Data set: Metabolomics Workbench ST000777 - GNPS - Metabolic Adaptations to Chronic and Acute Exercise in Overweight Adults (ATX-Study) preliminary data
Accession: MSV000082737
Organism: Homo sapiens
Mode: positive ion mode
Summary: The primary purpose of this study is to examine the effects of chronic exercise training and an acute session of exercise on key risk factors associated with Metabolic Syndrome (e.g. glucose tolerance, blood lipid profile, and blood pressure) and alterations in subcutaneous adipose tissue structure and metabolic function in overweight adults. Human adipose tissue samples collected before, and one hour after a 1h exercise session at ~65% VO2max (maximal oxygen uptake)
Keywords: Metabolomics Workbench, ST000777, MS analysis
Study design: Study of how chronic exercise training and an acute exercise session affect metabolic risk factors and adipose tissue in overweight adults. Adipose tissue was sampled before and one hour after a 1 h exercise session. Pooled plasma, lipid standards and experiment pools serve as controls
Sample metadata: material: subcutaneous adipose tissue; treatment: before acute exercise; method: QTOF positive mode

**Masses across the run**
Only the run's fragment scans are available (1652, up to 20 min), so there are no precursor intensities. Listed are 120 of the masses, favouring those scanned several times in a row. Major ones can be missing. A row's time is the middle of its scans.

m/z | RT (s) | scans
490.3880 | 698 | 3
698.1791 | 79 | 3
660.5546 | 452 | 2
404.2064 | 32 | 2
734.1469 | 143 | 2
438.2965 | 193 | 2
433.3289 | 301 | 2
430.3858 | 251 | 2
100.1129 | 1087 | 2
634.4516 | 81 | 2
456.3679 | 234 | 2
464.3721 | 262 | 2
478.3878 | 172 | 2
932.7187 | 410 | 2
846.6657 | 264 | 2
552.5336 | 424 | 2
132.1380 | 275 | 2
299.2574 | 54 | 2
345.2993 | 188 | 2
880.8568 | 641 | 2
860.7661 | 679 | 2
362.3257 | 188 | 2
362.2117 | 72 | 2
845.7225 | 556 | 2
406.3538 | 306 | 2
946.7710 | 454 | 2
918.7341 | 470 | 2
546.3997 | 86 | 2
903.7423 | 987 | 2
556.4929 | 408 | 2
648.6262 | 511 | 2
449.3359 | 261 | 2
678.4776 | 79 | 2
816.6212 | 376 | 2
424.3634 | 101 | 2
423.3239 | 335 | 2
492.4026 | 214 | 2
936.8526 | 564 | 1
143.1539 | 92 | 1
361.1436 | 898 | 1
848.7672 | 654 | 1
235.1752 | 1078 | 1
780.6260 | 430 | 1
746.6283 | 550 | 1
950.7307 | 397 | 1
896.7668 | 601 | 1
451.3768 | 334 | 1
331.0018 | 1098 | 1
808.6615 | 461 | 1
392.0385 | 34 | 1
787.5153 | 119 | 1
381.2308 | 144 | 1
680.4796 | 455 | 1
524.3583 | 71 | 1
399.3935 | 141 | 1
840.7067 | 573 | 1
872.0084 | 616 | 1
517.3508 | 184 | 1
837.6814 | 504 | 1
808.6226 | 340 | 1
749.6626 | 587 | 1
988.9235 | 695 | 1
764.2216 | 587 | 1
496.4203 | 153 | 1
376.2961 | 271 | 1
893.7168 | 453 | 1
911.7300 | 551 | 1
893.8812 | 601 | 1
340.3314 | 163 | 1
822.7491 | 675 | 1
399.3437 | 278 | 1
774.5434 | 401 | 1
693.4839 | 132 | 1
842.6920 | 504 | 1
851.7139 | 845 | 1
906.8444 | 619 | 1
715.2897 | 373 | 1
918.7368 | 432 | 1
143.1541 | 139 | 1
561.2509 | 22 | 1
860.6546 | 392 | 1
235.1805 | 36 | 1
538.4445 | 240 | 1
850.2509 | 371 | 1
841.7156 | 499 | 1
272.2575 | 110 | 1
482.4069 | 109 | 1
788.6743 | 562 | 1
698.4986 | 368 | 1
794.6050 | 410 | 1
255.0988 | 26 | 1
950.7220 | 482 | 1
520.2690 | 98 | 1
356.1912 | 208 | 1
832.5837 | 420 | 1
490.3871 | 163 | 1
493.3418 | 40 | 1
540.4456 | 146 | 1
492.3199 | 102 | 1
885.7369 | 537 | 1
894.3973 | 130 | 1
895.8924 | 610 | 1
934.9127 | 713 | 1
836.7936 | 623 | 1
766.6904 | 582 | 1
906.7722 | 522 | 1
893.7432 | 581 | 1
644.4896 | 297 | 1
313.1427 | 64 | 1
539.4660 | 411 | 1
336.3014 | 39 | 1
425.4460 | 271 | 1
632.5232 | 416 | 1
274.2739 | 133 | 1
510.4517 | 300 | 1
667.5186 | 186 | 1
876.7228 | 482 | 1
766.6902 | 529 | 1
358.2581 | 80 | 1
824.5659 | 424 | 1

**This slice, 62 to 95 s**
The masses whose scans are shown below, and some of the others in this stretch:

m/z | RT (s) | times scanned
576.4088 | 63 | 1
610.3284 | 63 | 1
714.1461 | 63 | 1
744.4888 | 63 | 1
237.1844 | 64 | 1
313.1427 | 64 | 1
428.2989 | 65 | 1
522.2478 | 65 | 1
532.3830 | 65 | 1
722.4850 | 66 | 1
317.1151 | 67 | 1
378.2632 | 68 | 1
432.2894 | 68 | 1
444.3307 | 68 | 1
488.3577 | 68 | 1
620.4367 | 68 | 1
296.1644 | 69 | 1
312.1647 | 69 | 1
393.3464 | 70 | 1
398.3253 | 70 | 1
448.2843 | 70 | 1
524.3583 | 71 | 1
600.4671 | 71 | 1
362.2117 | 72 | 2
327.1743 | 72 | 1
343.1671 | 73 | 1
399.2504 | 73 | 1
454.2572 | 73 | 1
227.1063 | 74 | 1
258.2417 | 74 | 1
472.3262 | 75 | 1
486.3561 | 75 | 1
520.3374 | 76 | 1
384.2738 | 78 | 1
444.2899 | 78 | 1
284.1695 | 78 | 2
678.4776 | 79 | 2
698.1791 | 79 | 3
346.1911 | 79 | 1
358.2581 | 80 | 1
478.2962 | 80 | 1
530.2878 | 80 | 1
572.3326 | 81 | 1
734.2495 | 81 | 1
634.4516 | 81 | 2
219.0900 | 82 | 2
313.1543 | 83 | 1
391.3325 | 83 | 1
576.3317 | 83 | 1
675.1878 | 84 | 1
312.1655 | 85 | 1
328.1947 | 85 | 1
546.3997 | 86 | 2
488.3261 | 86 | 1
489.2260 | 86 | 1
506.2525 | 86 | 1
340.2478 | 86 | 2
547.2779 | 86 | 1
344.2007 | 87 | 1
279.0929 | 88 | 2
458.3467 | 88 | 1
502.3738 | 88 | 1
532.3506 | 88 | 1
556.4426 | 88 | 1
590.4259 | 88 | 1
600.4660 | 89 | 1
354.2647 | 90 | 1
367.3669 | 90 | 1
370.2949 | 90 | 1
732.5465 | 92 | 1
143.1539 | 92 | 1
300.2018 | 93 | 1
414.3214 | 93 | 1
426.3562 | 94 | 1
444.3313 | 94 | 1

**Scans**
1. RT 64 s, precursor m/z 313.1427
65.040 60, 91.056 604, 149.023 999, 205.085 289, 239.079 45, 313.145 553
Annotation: [M+H]+ of C19H20O4; probably Benzyl butyl phthalate, CCCCOC(=O)c1ccccc1C(=O)OCc1ccccc1 or a near isomer. Estimated probability 0.81. Likely class: Benzene and substituted derivatives.
Peaks:
  149.023: C8H5O3+
  205.085: C12H13O3+
  313.145: C19H21O4+ (precursor)
Ranked candidates for C19H20O4 [M+H]+:
  Benzyl butyl phthalate, CCCCOC(=O)c1ccccc1C(=O)OCc1ccccc1, p=0.45
  not listed, p=0.55

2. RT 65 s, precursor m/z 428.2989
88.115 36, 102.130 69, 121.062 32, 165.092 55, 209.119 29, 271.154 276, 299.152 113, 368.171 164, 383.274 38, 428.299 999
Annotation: Fragments with one fitting formula: 165.092 C10H13O2+.

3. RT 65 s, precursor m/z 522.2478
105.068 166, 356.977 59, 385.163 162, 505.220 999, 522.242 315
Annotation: Formula candidates: C25H41NNaO7S+, score 0.26.

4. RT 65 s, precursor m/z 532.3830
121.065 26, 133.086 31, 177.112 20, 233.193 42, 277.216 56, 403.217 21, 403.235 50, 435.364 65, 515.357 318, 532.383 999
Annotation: Likely CC(C)(C)CC(C)(C)c1ccc(OCCOCCOCCOCCOCCOCCOCCO)cc1 (C28H50O8, [M+NH4]+). Estimated probability 0.70. Likely class: Benzene and substituted derivatives.
Peaks:
  121.065: C8H9O+
  277.216: C18H29O2+ from *CCOCCOc1ccc(C(C)(C)CC(C)(C)C)cc1
  515.357: C28H51O8+ (NH3 lost)
  532.383: C28H54NO8+ (precursor)
Ranked candidates for C28H50O8 [M+NH4]+:
  CC(C)(C)CC(C)(C)c1ccc(OCCOCCOCCOCCOCCOCCOCCO)cc1, p=0.70
  CCCCCC(C)(C)c1ccc(OCCOCCOCCOCCOCCOCCOCCO)cc1, p=0.03
  not listed, p=0.27

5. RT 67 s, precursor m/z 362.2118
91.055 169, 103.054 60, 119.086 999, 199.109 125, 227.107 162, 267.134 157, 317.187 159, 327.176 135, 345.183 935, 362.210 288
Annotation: Mass differences fit H2O + NH3 to 327.176. Formula candidates: C24H28NO2+, score 0.56; C16H32N3O4S+, score 0.11. Top candidate: [M+H]+ of C24H27NO2. If C24H28NO2+: peaks explained: 345.183 C24H25O2+, 327.176 C24H23O+, 227.107 C15H15O2+, 119.086 C9H11+, 103.054 C8H7+, 91.055 C7H7+.

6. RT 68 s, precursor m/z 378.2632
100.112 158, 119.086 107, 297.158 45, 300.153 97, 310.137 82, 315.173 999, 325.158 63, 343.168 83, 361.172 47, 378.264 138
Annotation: Tentative composition C22H36NO4+. This scan alone may not settle the call. Much of the strong signal is not assigned to this ion.

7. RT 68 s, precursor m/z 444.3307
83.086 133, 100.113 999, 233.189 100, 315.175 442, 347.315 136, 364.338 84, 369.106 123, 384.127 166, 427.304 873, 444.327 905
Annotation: Composition C24H46NO6+; not identified further. This scan alone may not settle the call.

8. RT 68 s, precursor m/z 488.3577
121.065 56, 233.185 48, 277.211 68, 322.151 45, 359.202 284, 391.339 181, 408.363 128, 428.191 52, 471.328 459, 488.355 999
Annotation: Composition C26H50NO7+; not identified further. This scan alone may not settle the call.

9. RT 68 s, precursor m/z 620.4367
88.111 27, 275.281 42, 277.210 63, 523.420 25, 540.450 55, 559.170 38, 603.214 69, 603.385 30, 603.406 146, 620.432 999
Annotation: Tentative composition C32H62NO10+. This scan alone may not settle the call.

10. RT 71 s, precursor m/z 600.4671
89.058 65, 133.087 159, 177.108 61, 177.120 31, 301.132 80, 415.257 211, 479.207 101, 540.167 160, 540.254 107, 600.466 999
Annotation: Tentative composition C30H66NO10+. This spectrum alone may not be enough to confirm it.

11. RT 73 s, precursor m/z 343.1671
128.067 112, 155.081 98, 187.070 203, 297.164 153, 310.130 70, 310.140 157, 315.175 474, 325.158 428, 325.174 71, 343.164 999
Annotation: Mass differences fit H2O to 325.158, CH2O2 to 297.164.

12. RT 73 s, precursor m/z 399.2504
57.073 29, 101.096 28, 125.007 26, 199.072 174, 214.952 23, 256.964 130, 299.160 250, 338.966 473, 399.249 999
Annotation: Tentative composition C18H40O7P+.

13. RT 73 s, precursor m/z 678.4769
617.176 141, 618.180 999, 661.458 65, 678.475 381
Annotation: Tentative composition C35H68NO11+. Much of the strong signal is not assigned to this ion.

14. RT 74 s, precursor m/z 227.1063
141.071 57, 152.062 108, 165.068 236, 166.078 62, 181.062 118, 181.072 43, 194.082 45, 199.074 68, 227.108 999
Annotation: Tentative composition C15H15O2+.

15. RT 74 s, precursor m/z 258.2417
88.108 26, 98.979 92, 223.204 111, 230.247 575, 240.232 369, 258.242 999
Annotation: Likely formula C15H31NO2 ([M+H]+, ion C15H32NO2+). Estimated probability 0.71.
Peaks:
  230.247: C14H32NO+ (CO lost)
  240.232: C15H30NO+ (H2O lost)
  258.242: C15H32NO2+ (precursor)
Ranked candidates for C15H31NO2 [M+H]+:
  tradecamide, CN(C)C(=O)CCCCCCCCCCCCO, p=0.28
  3-amino-3-hydroxypentadecan-4-one, CCCCCCCCCCCC(=O)C(N)(O)CC, p=0.04
  not listed, p=0.68

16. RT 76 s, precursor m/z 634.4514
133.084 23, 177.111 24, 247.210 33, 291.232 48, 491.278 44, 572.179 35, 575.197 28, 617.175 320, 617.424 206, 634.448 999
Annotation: Composition C33H64NO10+; not identified further. This scan alone may not settle the call.

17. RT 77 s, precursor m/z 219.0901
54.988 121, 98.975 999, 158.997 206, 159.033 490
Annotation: Likely metal adduct ion. Estimated probability 0.71.

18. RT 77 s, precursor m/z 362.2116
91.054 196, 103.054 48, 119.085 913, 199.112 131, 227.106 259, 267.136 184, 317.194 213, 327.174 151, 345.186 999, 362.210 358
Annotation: Mass differences fit NH3 to 345.186. Fragments with one fitting formula: 119.085 C9H11+, 91.054 C7H7+. Formula candidates: C24H28NO2+, score 0.50; C16H32N3O4S+, score 0.20.

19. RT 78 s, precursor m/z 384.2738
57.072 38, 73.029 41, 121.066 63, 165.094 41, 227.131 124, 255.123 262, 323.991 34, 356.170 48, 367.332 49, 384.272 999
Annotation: Fragments with one fitting formula: 73.029 C3H5O2+. Formula candidates: C21H38NO5+, score 0.11.

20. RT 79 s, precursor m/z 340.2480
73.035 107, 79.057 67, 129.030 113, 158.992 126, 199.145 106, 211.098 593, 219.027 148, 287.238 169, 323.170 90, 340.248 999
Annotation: Tentative composition C19H34NO4+. This scan alone may not settle the call.

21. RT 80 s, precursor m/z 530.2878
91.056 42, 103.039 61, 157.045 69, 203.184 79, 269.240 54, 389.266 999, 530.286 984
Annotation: Composition C26H45NO8P+; not identified further. Estimated probability 0.97.
Peaks:
  103.039: C4H7O3+
  389.266: C24H37O4+
  530.286: C26H45NO8P+ (precursor)

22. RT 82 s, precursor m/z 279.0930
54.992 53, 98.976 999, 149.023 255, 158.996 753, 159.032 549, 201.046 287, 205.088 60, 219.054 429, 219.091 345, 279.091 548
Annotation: Likely metal adduct ion. Estimated probability 0.62.

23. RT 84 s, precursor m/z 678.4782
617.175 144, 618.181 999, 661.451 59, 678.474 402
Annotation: Tentative composition C35H68NO11+. Much of the strong signal is not assigned to this ion.

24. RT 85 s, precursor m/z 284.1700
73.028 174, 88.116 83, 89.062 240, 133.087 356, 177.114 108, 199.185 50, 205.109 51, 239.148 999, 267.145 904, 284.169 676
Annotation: Mass differences fit NH3 to 267.145. Fragments with one fitting formula: 73.028 C3H5O2+.

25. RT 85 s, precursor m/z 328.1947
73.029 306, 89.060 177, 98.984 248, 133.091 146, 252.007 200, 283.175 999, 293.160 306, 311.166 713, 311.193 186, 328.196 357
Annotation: [M+NH4]+ of C13H26O8; a weak lead is O=COCCOCCOCCOCCOCCOCCO or something close to it. Estimated probability 0.52.
Peaks:
  73.029: C3H5O2+
  89.060: C4H9O2+
  283.175: C12H27O7+ (CH3NO lost)
  293.160: C13H25O7+ (H2O + NH3 lost)
  328.196: C13H30NO8+ (precursor)
Ranked candidates for C13H26O8 [M+NH4]+:
  O=COCCOCCOCCOCCOCCOCCO, p=0.39
  not listed, p=0.61

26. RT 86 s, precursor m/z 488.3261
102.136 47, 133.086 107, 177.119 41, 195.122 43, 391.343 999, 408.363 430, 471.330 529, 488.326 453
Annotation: [M+NH4]+ of C22H46O8S; a weak lead is CCCCCCCCCCCCCCOCCOCCOCCOCCOS(=O)(=O)O or something close to it. Estimated probability 0.59.
Peaks:
  133.086: C6H13O3+
  195.122: C8H19O5+
  391.343: C22H47O5+ (H3NO3S lost)
  488.326: C22H50NO8S+ (precursor)

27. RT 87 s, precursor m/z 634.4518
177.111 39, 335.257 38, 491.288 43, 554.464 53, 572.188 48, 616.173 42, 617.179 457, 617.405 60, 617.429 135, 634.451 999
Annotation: Composition C33H64NO10+; not identified further. This scan alone may not settle the call.

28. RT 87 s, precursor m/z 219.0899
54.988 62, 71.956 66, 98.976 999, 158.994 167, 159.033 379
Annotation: Likely metal adduct ion. Estimated probability 0.71.

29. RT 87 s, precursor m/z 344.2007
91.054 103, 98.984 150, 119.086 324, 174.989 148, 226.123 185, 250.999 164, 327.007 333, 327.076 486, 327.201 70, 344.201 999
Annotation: Fragments with one fitting formula: 119.086 C9H11+, 91.054 C7H7+.

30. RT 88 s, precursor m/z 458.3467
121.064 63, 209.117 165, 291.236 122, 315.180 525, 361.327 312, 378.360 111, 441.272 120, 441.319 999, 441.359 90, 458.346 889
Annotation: Likely formula C25H44O6 ([M+NH4]+, ion C25H48NO6+). Estimated probability 0.95. Likely class: Benzene and substituted derivatives.
Peaks:
  121.064: C8H9O+
  209.117: C12H17O3+
  315.180: C16H27O6+
  441.319: C25H45O6+ (NH3 lost)
  458.346: C25H48NO6+ (precursor)
Ranked candidates for C25H44O6 [M+NH4]+:
  CCCCCCC(C)(C)c1ccc(OCCOCCOCCOCCOCCO)cc1, p=0.50
  CCCCCCCCCc1ccc(OCCOCCOCCOCCOCCO)cc1, p=0.06
  CCC(C)CCC(CC)c1ccc(OCCOCCOCCOCCOCCO)cc1, p=0.04
  CCCCCC(C)(CC)c1ccc(OCCOCCOCCOCCOCCO)cc1, p=0.04
  not listed, p=0.36

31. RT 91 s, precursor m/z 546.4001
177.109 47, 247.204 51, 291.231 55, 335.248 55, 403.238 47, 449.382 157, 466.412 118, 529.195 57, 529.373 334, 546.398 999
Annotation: Mass differences fit NH3 to 529.373.

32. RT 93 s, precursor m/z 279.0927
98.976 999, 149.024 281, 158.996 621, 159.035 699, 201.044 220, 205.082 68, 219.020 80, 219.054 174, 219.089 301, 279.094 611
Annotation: Composition C18H16OP+; not identified further. Much of the strong signal is not assigned to this ion.

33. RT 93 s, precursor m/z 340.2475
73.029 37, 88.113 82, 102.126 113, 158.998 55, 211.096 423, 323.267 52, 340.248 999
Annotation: Tentative composition C19H34NO4+. This scan alone may not settle the call. Estimated probability 0.70.
Peaks:
  73.029: C3H5O2+
  211.096: C11H15O4+
  340.248: C19H34NO4+ (precursor)

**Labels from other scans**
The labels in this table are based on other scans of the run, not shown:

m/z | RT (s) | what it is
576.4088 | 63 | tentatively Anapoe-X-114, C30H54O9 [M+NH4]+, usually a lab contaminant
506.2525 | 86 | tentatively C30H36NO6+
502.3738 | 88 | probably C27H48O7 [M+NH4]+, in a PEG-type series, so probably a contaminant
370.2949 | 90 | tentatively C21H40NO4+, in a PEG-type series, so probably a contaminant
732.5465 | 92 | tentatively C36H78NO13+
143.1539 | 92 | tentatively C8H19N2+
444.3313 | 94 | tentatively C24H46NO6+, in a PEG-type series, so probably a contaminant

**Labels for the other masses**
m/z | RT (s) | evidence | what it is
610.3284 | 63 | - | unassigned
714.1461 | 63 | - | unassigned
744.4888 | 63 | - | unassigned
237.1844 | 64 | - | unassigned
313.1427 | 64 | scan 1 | likely Benzyl butyl phthalate or an isomer, C19H20O4 [M+H]+, usually a lab contaminant
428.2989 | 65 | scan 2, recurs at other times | unassigned (perhaps background, or a peak's tail)
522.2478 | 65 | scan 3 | unassigned
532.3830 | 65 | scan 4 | likely CC(C)(C)CC(C)(C)c1ccc(OCCOCCOCCOCCOCCOCCOCCO)cc1, C28H50O8 [M+NH4]+, usually a lab contaminant
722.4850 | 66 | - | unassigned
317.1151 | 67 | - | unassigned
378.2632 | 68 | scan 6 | tentatively C22H36NO4+ (the spectrum may be mixed)
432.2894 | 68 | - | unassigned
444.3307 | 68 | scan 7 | probably C24H46NO6+, in a PEG-type series, so probably a contaminant
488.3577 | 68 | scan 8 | probably C26H50NO7+, in a PEG-type series, so probably a contaminant
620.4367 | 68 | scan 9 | tentatively C32H62NO10+, in a PEG-type series, so probably a contaminant
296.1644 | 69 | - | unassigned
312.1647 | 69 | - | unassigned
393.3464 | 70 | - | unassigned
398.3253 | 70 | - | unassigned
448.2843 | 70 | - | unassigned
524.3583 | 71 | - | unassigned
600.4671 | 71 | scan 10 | tentatively C30H66NO10+
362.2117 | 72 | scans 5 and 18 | unassigned
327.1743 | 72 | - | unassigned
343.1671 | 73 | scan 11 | unassigned
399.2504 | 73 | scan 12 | tentatively C18H40O7P+
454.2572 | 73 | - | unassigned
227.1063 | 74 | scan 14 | tentatively C15H15O2+
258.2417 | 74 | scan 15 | probably C15H31NO2 [M+H]+
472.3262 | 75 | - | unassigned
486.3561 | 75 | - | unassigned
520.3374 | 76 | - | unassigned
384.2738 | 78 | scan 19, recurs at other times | unassigned (perhaps background, or a peak's tail)
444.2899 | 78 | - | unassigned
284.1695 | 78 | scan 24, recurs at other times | unassigned (perhaps background, or a peak's tail)
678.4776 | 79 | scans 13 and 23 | tentatively C35H68NO11+ (the spectrum may be mixed), in a PEG-type series, so probably a contaminant
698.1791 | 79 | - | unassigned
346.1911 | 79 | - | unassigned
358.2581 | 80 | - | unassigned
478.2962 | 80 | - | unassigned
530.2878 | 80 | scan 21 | C26H45NO8P+
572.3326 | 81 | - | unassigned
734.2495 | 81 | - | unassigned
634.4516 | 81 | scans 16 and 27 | probably C33H64NO10+, in a PEG-type series, so probably a contaminant
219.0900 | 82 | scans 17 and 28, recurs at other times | probably a metal adduct ion (perhaps background, or a peak's tail)
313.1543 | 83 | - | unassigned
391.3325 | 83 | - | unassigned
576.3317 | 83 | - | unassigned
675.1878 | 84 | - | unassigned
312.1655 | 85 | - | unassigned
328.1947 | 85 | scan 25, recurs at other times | tentatively O=COCCOCCOCCOCCOCCOCCO or an isomer, C13H26O8 [M+NH4]+, usually a lab contaminant (perhaps background, or a peak's tail)
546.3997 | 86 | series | likely an ethoxylated polymer, in a series with steps of C2H4O
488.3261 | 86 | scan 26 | tentatively CCCCCCCCCCCCCCOCCOCCOCCOCCOS(=O)(=O)O or an isomer, C22H46O8S [M+NH4]+, usually a lab contaminant
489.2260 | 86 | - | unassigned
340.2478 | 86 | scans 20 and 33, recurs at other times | tentatively C19H34NO4+ (perhaps background, or a peak's tail)
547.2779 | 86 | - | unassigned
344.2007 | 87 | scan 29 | unassigned
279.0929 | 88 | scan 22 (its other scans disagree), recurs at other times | probably a metal adduct ion (perhaps background, or a peak's tail)
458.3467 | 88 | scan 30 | probably C25H44O6 [M+NH4]+, in a PEG-type series, so probably a contaminant
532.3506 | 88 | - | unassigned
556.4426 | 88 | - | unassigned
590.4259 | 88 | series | likely an ethoxylated polymer, in a series with steps of C2H4O
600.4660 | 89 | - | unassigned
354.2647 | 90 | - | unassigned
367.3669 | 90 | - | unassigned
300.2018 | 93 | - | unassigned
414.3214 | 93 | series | likely an ethoxylated polymer, in a series with steps of C2H4O
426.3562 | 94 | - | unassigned